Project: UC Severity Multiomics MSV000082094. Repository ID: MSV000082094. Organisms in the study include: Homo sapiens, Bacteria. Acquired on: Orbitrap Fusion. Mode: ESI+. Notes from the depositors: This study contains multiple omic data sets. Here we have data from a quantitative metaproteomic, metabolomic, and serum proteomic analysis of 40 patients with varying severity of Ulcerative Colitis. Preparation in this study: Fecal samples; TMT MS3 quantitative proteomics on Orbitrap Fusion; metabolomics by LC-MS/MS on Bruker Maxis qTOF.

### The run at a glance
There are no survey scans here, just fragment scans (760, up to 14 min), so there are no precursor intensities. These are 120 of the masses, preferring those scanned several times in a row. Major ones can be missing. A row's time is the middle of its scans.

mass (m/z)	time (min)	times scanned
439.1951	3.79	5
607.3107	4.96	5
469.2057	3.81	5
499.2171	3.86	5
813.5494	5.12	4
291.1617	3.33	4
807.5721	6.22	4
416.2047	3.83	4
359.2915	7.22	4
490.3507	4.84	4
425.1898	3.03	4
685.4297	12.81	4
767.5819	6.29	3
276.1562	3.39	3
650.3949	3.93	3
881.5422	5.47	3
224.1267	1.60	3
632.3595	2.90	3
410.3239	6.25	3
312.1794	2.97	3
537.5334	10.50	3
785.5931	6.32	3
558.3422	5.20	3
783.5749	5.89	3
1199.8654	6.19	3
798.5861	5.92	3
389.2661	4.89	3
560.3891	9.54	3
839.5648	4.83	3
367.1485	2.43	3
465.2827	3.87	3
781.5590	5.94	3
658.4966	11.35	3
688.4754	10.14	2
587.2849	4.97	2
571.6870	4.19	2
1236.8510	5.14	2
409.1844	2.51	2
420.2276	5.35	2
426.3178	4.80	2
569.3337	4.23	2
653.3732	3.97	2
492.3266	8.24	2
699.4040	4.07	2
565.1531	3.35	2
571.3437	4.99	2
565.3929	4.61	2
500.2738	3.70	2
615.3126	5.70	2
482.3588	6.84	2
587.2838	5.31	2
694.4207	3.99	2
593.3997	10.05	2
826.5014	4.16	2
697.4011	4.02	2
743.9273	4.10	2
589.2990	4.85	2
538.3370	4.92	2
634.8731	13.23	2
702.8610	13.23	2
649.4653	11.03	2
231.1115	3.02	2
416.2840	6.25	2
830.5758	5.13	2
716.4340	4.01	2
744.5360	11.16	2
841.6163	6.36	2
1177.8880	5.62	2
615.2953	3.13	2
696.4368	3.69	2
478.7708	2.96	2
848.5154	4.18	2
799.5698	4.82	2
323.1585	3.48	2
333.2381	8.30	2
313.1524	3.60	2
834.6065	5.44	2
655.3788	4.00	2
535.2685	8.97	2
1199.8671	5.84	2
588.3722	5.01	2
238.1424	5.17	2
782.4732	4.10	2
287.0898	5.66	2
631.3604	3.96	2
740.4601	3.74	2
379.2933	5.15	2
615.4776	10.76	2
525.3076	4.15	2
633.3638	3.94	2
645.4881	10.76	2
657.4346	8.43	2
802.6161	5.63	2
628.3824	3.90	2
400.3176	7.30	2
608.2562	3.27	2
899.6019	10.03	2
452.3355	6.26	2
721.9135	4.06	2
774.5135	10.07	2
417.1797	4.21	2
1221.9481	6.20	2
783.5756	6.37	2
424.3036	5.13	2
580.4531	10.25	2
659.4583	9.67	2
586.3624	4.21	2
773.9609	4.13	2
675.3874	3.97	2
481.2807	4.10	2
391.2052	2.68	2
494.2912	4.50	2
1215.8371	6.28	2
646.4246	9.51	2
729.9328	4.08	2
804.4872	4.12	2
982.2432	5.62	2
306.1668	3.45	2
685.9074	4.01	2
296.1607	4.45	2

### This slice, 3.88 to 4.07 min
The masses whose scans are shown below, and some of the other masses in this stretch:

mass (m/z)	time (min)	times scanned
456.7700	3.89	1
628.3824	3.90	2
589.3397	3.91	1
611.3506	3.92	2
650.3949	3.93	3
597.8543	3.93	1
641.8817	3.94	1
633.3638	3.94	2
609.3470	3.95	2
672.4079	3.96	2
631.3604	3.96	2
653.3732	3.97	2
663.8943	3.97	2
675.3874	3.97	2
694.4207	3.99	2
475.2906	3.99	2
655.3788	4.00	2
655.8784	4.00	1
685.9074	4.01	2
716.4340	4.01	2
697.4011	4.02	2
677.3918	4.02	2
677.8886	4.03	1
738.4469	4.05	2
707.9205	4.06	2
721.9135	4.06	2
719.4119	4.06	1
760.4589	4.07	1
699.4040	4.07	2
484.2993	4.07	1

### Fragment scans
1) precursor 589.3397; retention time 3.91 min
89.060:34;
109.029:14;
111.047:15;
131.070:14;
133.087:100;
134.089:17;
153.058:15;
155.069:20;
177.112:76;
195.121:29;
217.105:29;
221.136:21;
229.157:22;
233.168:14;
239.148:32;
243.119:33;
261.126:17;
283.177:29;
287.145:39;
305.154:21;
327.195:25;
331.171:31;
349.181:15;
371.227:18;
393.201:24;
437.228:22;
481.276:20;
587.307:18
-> Ion formula probably C26H53O14+.

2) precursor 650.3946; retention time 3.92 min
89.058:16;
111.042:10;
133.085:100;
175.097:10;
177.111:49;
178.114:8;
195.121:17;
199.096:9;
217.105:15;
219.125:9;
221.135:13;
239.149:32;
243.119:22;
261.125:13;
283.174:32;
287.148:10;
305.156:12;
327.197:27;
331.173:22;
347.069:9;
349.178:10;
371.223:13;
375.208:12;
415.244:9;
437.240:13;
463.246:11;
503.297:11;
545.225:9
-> Ion formula probably C28H60NO15+. This scan alone may not settle the call.
Peak formulas, by exact mass:
- 89.058: C4H9O2+
- 133.085: C6H13O3+
- 175.097: C8H15O4+
- 177.111: C8H17O4+
- 195.121: C8H19O5+
- 199.096: C10H15O4+
- 217.105: C10H17O5+
- 221.135: C10H21O5+
- 239.149: C10H23O6+
- 261.125: C19H17O+
- 283.174: C12H27O7+
- 287.148: C14H23O6+
- 305.156: C14H25O7+
- 331.173: C16H27O7+
- 349.178: C23H25O3+
- 371.223: C16H35O9+

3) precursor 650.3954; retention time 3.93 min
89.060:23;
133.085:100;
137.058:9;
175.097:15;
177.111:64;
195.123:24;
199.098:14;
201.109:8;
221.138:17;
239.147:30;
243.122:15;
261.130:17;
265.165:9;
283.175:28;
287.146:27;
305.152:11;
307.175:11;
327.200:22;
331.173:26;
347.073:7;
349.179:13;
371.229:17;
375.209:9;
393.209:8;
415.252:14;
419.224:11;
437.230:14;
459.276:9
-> Ion formula probably C28H60NO15+. This scan alone may not settle the call.
Possible structures (probability):
- COC(=O)CCOCCOCCOCCOCCOCCOCCOCCOCCOCCOCCOCCOCCO as [M+NH4]+ (25%)
- NOCCOCCOCCOCCOCCOCCOCCOCCOCCOCCOCCOCCOCCOCCO as [M+H]+ (12%)
- CC(=O)OCCOCCOCCOCCOCCOCCOCCOCCOCCOCCOCCOCCOCCO as [M+NH4]+ (4%)
- not listed (59%)
Peak formulas, by exact mass:
- 89.060: C4H9O2+
- 133.085: C6H13O3+
- 137.058: C8H9O2+
- 177.111: C8H17O4+
- 195.123: C8H19O5+
- 221.138: C10H21O5+
- 239.147: C10H23O6+
- 243.122: C12H19O5+
- 261.130: C12H21O6+
- 265.165: C12H25O6+
- 283.175: C12H27O7+
- 287.146: C14H23O6+
- 305.152: C21H21O2+
- 307.175: C14H27O7+
- 327.200: C14H31O8+
- 331.173: C16H27O7+
- 349.179: C23H25O3+
- 371.229: C16H35O9+
- 415.252: C18H39O10+
- 459.276: C20H43O11+ (C8H17NO4 lost)

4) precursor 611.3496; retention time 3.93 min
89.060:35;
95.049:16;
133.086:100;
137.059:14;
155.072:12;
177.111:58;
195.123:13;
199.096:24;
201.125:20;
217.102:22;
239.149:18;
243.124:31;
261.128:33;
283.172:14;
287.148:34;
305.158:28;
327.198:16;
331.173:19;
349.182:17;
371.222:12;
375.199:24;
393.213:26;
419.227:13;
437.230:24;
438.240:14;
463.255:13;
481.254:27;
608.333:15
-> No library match. No confident formula. Low-mass fragments fit 89.060 C4H9O2+.

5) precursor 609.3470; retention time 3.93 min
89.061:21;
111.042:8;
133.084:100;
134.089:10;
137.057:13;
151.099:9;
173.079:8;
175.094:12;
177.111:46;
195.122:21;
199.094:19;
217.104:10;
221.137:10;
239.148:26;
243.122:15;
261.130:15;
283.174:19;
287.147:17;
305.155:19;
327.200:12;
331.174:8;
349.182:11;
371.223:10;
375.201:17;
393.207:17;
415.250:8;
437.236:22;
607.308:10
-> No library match. Ranked ion formulas (unconfirmed): C29H53O13+ 0.20.

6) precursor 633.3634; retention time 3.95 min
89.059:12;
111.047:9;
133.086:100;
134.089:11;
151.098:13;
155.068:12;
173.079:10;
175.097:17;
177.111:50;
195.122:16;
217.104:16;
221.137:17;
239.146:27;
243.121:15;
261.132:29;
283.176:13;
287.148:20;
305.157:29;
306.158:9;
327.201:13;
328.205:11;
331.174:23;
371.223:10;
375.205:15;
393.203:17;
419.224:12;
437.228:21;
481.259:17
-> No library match. No confident formula. Low-mass fragments fit 89.059 C4H9O2+.

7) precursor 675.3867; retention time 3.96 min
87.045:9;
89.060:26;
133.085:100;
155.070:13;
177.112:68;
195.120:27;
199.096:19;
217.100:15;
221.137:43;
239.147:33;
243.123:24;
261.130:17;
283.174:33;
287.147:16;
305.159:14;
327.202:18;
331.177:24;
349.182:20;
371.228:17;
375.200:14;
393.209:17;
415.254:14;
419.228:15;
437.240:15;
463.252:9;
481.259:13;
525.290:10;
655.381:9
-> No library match. No confident formula. Low-mass fragments fit 89.060 C4H9O2+, 87.045 C4H7O2+.

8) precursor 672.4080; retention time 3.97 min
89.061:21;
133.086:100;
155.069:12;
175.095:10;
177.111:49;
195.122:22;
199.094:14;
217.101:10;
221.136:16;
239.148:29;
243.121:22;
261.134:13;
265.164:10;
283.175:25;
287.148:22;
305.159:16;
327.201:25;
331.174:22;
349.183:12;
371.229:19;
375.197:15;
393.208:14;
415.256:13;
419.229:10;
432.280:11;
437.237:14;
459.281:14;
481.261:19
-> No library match. Ranked ion formulas (unconfirmed): C38H58NO9+ 0.11.

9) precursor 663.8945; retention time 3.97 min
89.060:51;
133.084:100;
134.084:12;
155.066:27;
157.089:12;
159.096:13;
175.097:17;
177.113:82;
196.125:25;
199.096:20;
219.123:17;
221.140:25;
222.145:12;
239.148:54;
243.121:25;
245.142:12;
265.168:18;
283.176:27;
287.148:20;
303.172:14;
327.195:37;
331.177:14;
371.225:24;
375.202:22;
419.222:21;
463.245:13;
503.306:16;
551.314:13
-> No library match. No confident formula. Low-mass fragments fit 89.060 C4H9O2+.

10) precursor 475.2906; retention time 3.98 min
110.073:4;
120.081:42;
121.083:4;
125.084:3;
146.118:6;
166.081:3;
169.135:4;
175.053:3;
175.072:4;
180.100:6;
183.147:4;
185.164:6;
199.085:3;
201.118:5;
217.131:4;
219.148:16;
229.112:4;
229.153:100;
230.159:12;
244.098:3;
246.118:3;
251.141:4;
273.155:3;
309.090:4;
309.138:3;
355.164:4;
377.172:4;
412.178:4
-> Likely formula C25H38N4O5 ([M+H]+, ion C25H39N4O5+).
Possible structures for C25H38N4O5 [M+H]+ (probability):
- CCC(C)C(NC(=O)C1CCCN1C(=O)C(Cc1ccccc1)NC(=O)C(N)C(C)C)C(=O)O (in silico) (12%)
- CC(C)CC(NC(=O)C1CCCN1C(=O)C(Cc1ccccc1)NC(=O)C(N)C(C)C)C(=O)O (in silico) (5%)
- not listed (83%)
Peak formulas, by exact mass:
- 120.081: C8H10N+
- 180.100: C10H14NO2+
- 185.164: C10H21N2O+
- 219.148: C13H19N2O+
- 229.153: C11H21N2O3+

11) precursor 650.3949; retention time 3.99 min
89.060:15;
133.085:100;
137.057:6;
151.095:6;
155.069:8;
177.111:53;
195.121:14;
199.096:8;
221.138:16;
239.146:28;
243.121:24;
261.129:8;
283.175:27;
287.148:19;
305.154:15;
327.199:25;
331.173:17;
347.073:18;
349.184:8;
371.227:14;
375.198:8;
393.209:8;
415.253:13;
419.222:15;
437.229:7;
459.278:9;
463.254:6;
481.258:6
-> Ion formula probably C28H60NO15+. This scan alone may not settle the call.
Possible structures (probability):
- COC(=O)CCOCCOCCOCCOCCOCCOCCOCCOCCOCCOCCOCCOCCO as [M+NH4]+ (22%)
- NOCCOCCOCCOCCOCCOCCOCCOCCOCCOCCOCCOCCOCCOCCO as [M+H]+ (10%)
- CC(=O)OCCOCCOCCOCCOCCOCCOCCOCCOCCOCCOCCOCCOCCO as [M+NH4]+ (3%)
- not listed (65%)
Peak formulas, by exact mass:
- 89.060: C4H9O2+
- 133.085: C6H13O3+
- 151.095: C6H15O4+
- 155.069: C8H11O3+
- 177.111: C8H17O4+
- 195.121: C8H19O5+
- 199.096: C10H15O4+
- 221.138: C10H21O5+
- 239.146: C10H23O6+
- 243.121: C12H19O5+
- 283.175: C12H27O7+
- 287.148: C14H23O6+
- 305.154: C21H21O2+
- 327.199: C14H31O8+
- 331.173: C16H27O7+
- 349.184: C16H29O8+
- 371.227: C16H35O9+
- 415.253: C18H39O10+
- 459.278: C20H43O11+ (C8H17NO4 lost)

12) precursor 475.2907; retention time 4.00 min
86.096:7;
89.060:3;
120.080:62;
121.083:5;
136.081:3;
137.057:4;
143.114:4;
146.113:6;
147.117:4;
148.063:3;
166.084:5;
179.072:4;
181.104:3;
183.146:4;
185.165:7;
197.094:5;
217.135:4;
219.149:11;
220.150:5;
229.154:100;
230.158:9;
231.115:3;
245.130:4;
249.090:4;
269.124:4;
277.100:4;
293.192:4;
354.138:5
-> Likely formula C25H38N4O5 ([M+H]+, ion C25H39N4O5+).
Possible structures for C25H38N4O5 [M+H]+ (probability):
- CCC(C)C(NC(=O)C1CCCN1C(=O)C(Cc1ccccc1)NC(=O)C(N)C(C)C)C(=O)O (in silico) (12%)
- CC(C)CC(NC(=O)C1CCCN1C(=O)C(Cc1ccccc1)NC(=O)C(N)C(C)C)C(=O)O (in silico) (5%)
- not listed (83%)
Peak formulas, by exact mass:
- 86.096: C5H12N+
- 120.080: C8H10N+
- 147.117: C11H15+
- 185.165: C10H21N2O+
- 197.094: C14H13O+
- 219.149: C13H19N2O+
- 229.154: C11H21N2O3+
- 245.130: C19H17+

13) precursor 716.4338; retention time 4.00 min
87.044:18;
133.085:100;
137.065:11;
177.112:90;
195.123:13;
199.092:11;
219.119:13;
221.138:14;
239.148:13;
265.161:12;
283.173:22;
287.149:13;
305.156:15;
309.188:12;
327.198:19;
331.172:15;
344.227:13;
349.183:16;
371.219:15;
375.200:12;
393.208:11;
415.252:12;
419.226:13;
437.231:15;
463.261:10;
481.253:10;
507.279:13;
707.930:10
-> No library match. No confident formula. Low-mass fragments fit 87.044 C4H7O2+.

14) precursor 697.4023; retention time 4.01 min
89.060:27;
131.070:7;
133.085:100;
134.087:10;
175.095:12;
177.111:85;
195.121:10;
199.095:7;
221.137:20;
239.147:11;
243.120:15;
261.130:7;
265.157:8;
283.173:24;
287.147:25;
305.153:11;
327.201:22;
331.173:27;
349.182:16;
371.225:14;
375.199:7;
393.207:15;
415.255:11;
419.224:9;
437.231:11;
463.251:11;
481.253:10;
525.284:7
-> Ion formula probably C33H61O15+. This scan alone may not settle the call.
Peak formulas, by exact mass:
- 89.060: C4H9O2+
- 131.070: C6H11O3+
- 133.085: C6H13O3+
- 175.095: C8H15O4+
- 177.111: C8H17O4+
- 195.121: C8H19O5+
- 199.095: C10H15O4+
- 221.137: C10H21O5+
- 239.147: C10H23O6+
- 243.120: C12H19O5+
- 261.130: C12H21O6+
- 265.157: C19H21O+
- 283.173: C12H27O7+
- 287.147: C14H23O6+
- 305.153: C21H21O2+
- 327.201: C14H31O8+
- 331.173: C16H27O7+
- 349.182: C16H29O8+
- 371.225: C16H35O9+
- 375.199: C18H31O8+
- 393.207: C18H33O9+
- 419.224: C20H35O9+
- 463.251: C22H39O10+
- 525.284: C24H45O12+ (C9H16O3 lost)

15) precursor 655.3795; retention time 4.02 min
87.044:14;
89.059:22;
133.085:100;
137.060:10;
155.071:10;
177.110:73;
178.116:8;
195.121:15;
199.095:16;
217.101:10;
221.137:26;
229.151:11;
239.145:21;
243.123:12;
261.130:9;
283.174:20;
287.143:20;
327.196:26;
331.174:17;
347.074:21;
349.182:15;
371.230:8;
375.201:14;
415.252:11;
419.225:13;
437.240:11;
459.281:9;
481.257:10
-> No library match. No confident formula. Low-mass fragments fit 89.059 C4H9O2+, 87.044 C4H7O2+.

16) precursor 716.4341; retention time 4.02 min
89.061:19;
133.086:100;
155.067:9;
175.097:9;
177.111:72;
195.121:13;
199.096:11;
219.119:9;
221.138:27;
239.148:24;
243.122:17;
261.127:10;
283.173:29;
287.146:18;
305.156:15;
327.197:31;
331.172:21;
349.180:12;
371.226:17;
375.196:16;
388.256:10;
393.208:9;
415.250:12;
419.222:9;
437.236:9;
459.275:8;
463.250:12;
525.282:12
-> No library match. Ranked ion formulas (unconfirmed): C40H62NO10+ 0.12.

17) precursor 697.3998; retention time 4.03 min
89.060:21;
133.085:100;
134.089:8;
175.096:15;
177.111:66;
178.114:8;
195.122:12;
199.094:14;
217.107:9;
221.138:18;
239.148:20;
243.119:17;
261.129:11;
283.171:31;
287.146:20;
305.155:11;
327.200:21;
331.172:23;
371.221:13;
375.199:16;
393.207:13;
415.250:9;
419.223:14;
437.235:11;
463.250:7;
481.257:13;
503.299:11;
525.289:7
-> Ion formula probably C33H61O15+. This scan alone may not settle the call.
Peak formulas, by exact mass:
- 89.060: C4H9O2+
- 133.085: C6H13O3+
- 175.096: C8H15O4+
- 177.111: C8H17O4+
- 195.122: C8H19O5+
- 199.094: C10H15O4+
- 217.107: C10H17O5+
- 221.138: C10H21O5+
- 239.148: C10H23O6+
- 287.146: C14H23O6+
- 305.155: C14H25O7+
- 327.200: C14H31O8+
- 331.172: C16H27O7+
- 371.221: C23H31O4+
- 375.199: C18H31O8+
- 393.207: C18H33O9+
- 415.250: C18H39O10+
- 419.223: C20H35O9+
- 437.235: C20H37O10+
- 463.250: C22H39O10+
- 525.289: C24H45O12+ (C9H16O3 lost)

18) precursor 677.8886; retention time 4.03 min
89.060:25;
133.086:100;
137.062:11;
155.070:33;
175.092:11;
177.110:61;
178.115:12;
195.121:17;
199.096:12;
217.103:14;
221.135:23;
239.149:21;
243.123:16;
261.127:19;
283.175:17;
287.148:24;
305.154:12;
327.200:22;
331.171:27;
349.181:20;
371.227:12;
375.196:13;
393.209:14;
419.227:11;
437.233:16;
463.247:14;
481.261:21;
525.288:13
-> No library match. No confident formula. Low-mass fragments fit 89.060 C4H9O2+.

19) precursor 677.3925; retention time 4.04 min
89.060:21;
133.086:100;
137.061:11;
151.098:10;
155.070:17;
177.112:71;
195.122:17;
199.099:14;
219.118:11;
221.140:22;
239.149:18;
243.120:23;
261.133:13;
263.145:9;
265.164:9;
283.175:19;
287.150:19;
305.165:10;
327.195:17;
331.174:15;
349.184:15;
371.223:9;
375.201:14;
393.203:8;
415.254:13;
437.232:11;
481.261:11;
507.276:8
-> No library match. No confident formula. Low-mass fragments fit 89.060 C4H9O2+.

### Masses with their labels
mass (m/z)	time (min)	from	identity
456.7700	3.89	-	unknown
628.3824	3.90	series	likely a PEG-type polymer or detergent, in a series with steps of C2H4O
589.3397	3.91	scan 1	tentatively C26H53O14+, in a PEG-type series, so probably a contaminant
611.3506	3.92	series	likely a PEG-type polymer or detergent, in a series with steps of C2H4O
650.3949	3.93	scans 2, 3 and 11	tentatively C28H60NO15+, in a PEG-type series, so probably a contaminant
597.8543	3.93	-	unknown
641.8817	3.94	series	likely a PEG-type polymer or detergent, in a series with steps of C2H4O
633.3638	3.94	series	likely a PEG-type polymer or detergent, in a series with steps of C2H4O
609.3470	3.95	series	likely a PEG-type polymer or detergent, in a series with steps of C2H4O
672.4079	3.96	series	likely a PEG-type polymer or detergent, in a series with steps of C2H4O
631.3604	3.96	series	likely a PEG-type polymer or detergent, in a series with steps of C2H4O
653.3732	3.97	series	likely a PEG-type polymer or detergent, in a series with steps of C2H4O
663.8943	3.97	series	likely a PEG-type polymer or detergent, in a series with steps of C2H4O
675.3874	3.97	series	likely a PEG-type polymer or detergent, in a series with steps of C2H4O
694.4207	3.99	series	likely a PEG-type polymer or detergent, in a series with steps of C2H4O
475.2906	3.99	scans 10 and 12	probably C25H38N4O5 [M+H]+
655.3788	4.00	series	likely a PEG-type polymer or detergent, in a series with steps of C2H4O
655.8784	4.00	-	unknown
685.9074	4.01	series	likely a PEG-type polymer or detergent, in a series with steps of C2H4O
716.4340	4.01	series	likely a PEG-type polymer or detergent, in a series with steps of C2H4O
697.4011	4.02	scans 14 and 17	tentatively C33H61O15+, in a PEG-type series, so probably a contaminant
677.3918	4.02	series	likely a PEG-type polymer or detergent, in a series with steps of C2H4O
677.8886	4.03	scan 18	unknown
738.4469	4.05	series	likely a PEG-type polymer or detergent, in a series with steps of C2H4O
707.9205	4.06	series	likely a PEG-type polymer or detergent, in a series with steps of C2H4O
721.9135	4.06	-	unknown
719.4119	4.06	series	likely a PEG-type polymer or detergent, in a series with steps of C2H4O
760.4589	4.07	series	likely a PEG-type polymer or detergent, in a series with steps of C2H4O
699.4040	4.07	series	likely a PEG-type polymer or detergent, in a series with steps of C2H4O
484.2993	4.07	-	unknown